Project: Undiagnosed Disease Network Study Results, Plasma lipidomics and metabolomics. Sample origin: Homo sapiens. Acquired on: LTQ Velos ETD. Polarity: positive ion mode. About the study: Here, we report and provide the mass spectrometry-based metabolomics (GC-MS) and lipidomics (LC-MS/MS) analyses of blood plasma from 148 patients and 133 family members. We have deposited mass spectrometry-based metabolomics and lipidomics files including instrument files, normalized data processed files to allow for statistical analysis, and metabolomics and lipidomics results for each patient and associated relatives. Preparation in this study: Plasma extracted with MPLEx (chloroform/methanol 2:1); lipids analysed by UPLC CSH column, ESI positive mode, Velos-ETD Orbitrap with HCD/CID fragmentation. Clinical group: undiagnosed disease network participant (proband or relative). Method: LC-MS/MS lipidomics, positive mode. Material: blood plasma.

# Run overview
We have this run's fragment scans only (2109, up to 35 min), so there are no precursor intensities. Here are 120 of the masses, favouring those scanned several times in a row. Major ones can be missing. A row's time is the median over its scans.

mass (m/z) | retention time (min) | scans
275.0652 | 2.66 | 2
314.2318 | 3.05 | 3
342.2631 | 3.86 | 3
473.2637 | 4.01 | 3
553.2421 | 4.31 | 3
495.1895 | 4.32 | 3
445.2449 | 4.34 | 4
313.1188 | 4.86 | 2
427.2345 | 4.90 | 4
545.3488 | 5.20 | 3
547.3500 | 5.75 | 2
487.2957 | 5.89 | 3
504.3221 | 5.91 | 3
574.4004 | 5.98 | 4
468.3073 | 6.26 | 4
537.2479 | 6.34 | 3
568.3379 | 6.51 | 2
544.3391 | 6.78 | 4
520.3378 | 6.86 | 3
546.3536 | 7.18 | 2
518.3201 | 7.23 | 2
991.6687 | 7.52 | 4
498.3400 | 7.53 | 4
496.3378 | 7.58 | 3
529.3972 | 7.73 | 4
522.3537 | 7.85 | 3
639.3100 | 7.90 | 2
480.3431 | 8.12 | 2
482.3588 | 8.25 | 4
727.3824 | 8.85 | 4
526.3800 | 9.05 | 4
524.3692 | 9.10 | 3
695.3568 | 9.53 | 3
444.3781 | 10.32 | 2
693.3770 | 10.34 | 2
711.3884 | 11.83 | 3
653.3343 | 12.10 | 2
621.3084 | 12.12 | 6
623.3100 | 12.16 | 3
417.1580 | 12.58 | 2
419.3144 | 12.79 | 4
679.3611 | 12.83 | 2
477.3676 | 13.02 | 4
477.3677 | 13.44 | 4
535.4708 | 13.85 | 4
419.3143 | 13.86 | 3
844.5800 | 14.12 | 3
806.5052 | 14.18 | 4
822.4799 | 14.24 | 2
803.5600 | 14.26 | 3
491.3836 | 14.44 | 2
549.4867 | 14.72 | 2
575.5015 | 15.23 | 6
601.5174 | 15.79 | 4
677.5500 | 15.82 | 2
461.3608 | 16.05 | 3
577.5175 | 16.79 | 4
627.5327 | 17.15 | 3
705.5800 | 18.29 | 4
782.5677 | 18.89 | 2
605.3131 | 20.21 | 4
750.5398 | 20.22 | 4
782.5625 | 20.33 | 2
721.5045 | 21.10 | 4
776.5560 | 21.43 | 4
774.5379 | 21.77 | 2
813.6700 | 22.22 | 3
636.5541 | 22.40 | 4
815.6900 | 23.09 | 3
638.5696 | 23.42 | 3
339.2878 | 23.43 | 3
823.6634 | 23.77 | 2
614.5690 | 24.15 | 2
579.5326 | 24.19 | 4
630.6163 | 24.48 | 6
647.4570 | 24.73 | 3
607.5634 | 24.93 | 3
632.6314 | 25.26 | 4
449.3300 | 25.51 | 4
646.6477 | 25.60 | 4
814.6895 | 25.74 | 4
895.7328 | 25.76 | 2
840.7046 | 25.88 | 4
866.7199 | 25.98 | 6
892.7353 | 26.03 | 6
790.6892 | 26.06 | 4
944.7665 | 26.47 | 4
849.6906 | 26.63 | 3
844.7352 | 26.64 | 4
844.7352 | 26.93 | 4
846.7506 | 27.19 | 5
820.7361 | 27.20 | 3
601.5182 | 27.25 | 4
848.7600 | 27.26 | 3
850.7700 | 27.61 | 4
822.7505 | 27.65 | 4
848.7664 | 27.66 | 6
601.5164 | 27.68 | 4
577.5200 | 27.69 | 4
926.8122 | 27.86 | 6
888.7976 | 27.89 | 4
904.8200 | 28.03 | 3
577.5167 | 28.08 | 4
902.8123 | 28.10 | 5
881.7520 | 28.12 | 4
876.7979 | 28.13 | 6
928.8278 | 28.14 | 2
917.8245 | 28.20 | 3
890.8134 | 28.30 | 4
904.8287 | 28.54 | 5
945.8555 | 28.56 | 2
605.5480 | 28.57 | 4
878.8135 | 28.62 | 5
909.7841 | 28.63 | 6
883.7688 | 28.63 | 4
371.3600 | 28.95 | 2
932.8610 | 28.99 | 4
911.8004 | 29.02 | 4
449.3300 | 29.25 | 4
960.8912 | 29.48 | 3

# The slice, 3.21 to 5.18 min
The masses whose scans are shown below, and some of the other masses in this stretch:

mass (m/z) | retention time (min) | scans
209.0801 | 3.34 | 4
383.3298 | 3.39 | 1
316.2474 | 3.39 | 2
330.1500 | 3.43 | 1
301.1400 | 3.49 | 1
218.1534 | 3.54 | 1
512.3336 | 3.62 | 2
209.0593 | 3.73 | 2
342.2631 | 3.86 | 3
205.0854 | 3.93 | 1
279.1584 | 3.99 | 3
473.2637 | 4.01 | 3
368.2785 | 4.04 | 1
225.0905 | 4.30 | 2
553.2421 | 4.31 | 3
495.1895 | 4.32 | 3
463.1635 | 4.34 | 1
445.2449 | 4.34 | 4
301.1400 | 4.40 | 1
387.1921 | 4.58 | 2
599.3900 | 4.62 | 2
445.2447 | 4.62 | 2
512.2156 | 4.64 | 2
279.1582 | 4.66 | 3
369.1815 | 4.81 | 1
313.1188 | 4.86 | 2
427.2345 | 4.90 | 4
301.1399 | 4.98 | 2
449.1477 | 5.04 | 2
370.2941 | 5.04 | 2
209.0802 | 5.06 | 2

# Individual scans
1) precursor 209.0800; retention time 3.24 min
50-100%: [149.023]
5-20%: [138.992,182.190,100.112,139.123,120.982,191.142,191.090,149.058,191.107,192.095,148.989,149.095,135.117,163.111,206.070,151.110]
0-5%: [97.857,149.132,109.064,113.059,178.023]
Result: Tentative composition C11H13O4+.

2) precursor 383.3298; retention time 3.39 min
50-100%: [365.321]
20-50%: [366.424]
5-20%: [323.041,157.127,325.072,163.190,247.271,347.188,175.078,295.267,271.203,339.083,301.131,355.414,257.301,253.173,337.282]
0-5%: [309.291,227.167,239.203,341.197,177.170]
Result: Tentative composition C27H43O+.

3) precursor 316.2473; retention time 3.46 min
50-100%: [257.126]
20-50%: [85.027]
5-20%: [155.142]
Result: Tentative composition C17H34NO4+. Much of the strong signal is not assigned to this ion.

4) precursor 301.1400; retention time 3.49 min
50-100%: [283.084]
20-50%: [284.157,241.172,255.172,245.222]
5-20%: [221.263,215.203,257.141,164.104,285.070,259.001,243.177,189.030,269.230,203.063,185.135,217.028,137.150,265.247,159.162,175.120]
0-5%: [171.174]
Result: Tentative composition C16H22NaO4+. A better scan would help confirm this.

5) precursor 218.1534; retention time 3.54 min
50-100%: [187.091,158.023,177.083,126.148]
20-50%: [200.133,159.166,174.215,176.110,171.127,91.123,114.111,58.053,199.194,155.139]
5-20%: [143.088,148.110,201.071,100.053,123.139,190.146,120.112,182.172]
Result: Tentative composition C14H20NO+. Much of the strong signal is not assigned to this ion.

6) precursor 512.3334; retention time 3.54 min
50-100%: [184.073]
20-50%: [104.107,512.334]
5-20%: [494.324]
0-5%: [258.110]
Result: Tentatively the lipid LPC 16:0;O (C24H50NO8P, [M+H]+). Confidence 0.99.
Peaks:
- 104.107 = C5H14NO+
- 184.073 = C5H15NO4P+
- 494.324 = C24H49NO7P+ (loss of H2O)
- 512.334 = precursor

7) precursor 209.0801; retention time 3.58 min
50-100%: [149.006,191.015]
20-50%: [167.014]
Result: Tentative composition C11H13O4+. A better scan would help confirm this. Much of the strong signal is not assigned to this ion.

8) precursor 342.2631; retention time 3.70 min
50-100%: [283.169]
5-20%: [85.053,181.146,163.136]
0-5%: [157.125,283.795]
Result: Tentative composition C19H36NO4+. A better scan would help confirm this. Much of the strong signal is not assigned to this ion.

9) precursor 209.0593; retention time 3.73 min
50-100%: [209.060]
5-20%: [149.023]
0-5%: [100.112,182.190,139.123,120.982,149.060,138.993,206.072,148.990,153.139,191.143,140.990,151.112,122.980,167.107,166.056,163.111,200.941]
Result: Not annotated.

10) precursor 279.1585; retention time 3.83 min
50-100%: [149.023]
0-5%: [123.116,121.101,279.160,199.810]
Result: [M+H]+ of C16H22O4; a weak lead is Dibutyl phthalate, CCCCOC(=O)c1ccccc1C(=O)OCCCC or something close to it. Confidence 0.52. Likely class: Benzene and substituted derivatives.
Peaks:
- 149.023 = C8H5O3+ (loss of C8H18O)
- 279.160 = precursor

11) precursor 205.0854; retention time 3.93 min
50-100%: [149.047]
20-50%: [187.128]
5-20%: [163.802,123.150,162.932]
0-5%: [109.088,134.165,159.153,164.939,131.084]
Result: The ion is C12H13O3+. A better scan would help confirm this. Much of the strong signal is not assigned to this ion.

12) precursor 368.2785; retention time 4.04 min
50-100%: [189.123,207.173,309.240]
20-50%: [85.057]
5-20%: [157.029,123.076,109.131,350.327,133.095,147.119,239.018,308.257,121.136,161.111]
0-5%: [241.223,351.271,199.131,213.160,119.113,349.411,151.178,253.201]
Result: Tentative composition C21H38NO4+.

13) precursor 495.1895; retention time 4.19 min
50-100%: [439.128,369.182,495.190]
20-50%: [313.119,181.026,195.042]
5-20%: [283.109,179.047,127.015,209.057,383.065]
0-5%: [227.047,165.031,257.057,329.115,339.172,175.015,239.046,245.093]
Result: Neutral losses: C4H8 to 439.128. Tentative formulas, best first: C21H37O9P2+, score 0.82. If right, neutral C21H36O9P2, [M+H]+. If C21H37O9P2+: fragment formulas: 439.128 C17H29O9P2+, 383.065 C13H21O9P2+, 369.182 C19H30O5P+, 313.119 C15H22O5P+, 283.109 C14H20O4P+, 227.047 C10H12O4P+, 209.057 C7H14O5P+, 195.042 C6H12O5P+, 181.026 C5H10O5P+, 179.047 C6H12O4P+, 127.015 C2H8O4P+.

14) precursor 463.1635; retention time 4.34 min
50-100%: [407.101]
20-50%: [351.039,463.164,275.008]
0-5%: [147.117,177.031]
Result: Neutral losses: C4H8 to 407.101. Tentative formulas, best first: C20H33O8P2+, score 0.16.

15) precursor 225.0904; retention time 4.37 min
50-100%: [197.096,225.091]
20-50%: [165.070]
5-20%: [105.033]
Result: Tentatively methyl 2-hydroxy-2,2-diphenylacetate, COC(=O)C(O)(c1ccccc1)c1ccccc1 (C15H14O3, [M+H-H2O]+). Confidence 0.69.
Peaks:
- 105.033 = C7H5O+ (loss of C8H8O)
- 165.070 = C13H9+ (loss of C2H4O2)
- 197.096 = C14H13O+ (loss of CO)
- 225.091 = precursor
Candidates for C15H14O3 [M+H-H2O]+, with the chance of each:
- methyl 2-hydroxy-2,2-diphenylacetate, COC(=O)C(O)(c1ccccc1)c1ccccc1, p=69%
- not listed, p=31%

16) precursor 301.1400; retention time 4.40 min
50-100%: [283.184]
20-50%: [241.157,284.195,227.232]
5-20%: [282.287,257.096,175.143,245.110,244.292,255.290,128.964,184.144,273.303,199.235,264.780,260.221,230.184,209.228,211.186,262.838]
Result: The ion is C16H22NaO4+. Another ion of the same compound would help confirm this.

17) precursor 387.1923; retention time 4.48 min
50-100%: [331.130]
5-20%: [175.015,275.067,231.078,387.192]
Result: Neutral losses: C4H8 to 331.130. Tentative formulas, best first: C19H32O6P+, score 0.21.

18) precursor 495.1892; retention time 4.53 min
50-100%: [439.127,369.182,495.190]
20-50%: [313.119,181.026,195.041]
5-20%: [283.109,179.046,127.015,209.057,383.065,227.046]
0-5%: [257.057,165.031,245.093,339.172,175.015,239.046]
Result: Neutral losses: C4H8 to 439.127. Tentative formulas, best first: C21H37O9P2+, score 0.82. If right, neutral C21H36O9P2, [M+H]+. If C21H37O9P2+: fragments: 439.127 C17H29O9P2+, 383.065 C13H21O9P2+, 369.182 C19H30O5P+, 313.119 C15H22O5P+, 283.109 C14H20O4P+, 227.046 C10H12O4P+, 209.057 C7H14O5P+, 195.041 C6H12O5P+, 181.026 C5H10O5P+, 179.046 C6H12O4P+, 127.015 C2H8O4P+.

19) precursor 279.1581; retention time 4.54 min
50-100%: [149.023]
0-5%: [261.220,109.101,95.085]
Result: [M+H]+ of C16H22O4; a weak lead is Dibutyl phthalate, CCCCOC(=O)c1ccccc1C(=O)OCCCC or something close to it. Confidence 0.52. Likely class: Benzene and substituted derivatives.
Peaks:
- 149.023 = C8H5O3+ (loss of C8H18O)

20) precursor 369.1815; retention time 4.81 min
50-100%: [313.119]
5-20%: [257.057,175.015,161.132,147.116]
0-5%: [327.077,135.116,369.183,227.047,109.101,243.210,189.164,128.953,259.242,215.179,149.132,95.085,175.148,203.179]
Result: Neutral losses: C4H8 to 313.119. Low-mass fragments fit 161.132 C12H17+, 147.116 C11H15+. Tentative formulas, best first: C19H30O5P+, score 0.40.

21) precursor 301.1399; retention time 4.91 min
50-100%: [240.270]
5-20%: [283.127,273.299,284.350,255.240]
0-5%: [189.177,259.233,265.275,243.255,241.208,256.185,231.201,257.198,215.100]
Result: The ion is C16H22NaO4+. Another ion of the same compound would help confirm this.

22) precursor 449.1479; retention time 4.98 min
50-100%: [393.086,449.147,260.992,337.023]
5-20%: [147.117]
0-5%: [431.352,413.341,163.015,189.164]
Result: Neutral losses: C4H8 to 393.086. Low-mass fragments fit 147.117 C11H15+.

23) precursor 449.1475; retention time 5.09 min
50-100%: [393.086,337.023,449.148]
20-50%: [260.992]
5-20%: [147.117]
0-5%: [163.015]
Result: Neutral losses: C4H8 to 393.086. Low-mass fragments fit 147.117 C11H15+. Tentative formulas, best first: C19H31O8P2+, score 0.41; C24H27NaO5P+, score 0.14.

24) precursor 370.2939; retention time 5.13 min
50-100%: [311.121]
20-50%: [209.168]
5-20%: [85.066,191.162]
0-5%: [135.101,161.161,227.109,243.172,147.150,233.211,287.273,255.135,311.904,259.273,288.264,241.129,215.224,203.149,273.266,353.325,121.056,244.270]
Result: Tentative composition C21H40NO4+. Much of the strong signal is not assigned to this ion.

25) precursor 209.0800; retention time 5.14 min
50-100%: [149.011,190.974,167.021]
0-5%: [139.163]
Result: Reads as calcium adduct ion (CaC5H17N2O4+). A better scan would help confirm this. Confidence 0.73.

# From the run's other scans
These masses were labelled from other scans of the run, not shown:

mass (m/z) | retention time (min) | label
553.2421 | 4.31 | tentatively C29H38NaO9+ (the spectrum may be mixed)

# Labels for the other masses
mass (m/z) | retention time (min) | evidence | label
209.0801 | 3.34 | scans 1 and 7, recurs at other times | tentatively C11H13O4+ (perhaps background, or a peak's tail)
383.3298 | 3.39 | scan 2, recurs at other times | tentatively C27H43O+ (perhaps background, or a peak's tail)
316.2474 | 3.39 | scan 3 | tentatively C17H34NO4+ (the spectrum may be mixed)
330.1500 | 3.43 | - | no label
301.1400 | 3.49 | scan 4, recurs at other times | tentatively C16H22NaO4+ (perhaps background, or a peak's tail)
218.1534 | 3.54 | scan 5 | tentatively C14H20NO+ (the spectrum may be mixed)
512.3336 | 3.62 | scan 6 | tentatively LPC 16:0;O, C24H50NO8P [M+H]+
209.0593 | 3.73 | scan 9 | no label
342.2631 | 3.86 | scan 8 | tentatively C19H36NO4+ (the spectrum may be mixed)
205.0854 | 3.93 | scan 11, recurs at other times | probably C12H13O3+ (the spectrum may be mixed) (perhaps background, or a peak's tail)
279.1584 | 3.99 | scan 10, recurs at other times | tentatively Dibutyl phthalate or an isomer, C16H22O4 [M+H]+, usually a lab contaminant (perhaps background, or a peak's tail)
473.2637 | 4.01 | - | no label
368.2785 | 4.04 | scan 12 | tentatively C21H38NO4+
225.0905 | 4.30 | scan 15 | tentatively methyl 2-hydroxy-2,2-diphenylacetate, C15H14O3 [M+H-H2O]+
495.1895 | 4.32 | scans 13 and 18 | no label
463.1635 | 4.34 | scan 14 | no label
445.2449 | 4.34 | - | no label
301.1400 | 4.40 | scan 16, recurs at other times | probably C16H22NaO4+ (perhaps background, or a peak's tail)
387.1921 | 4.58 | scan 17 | no label
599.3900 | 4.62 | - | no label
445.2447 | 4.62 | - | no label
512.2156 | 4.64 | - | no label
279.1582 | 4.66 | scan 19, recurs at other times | tentatively Dibutyl phthalate or an isomer, C16H22O4 [M+H]+, usually a lab contaminant (perhaps background, or a peak's tail)
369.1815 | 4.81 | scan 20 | no label
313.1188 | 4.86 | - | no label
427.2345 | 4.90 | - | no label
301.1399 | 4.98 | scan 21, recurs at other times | probably C16H22NaO4+ (perhaps background, or a peak's tail)
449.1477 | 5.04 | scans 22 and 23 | no label
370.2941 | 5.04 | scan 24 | tentatively C21H40NO4+ (the spectrum may be mixed)
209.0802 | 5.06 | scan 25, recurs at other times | probably a calcium adduct ion (perhaps background, or a peak's tail)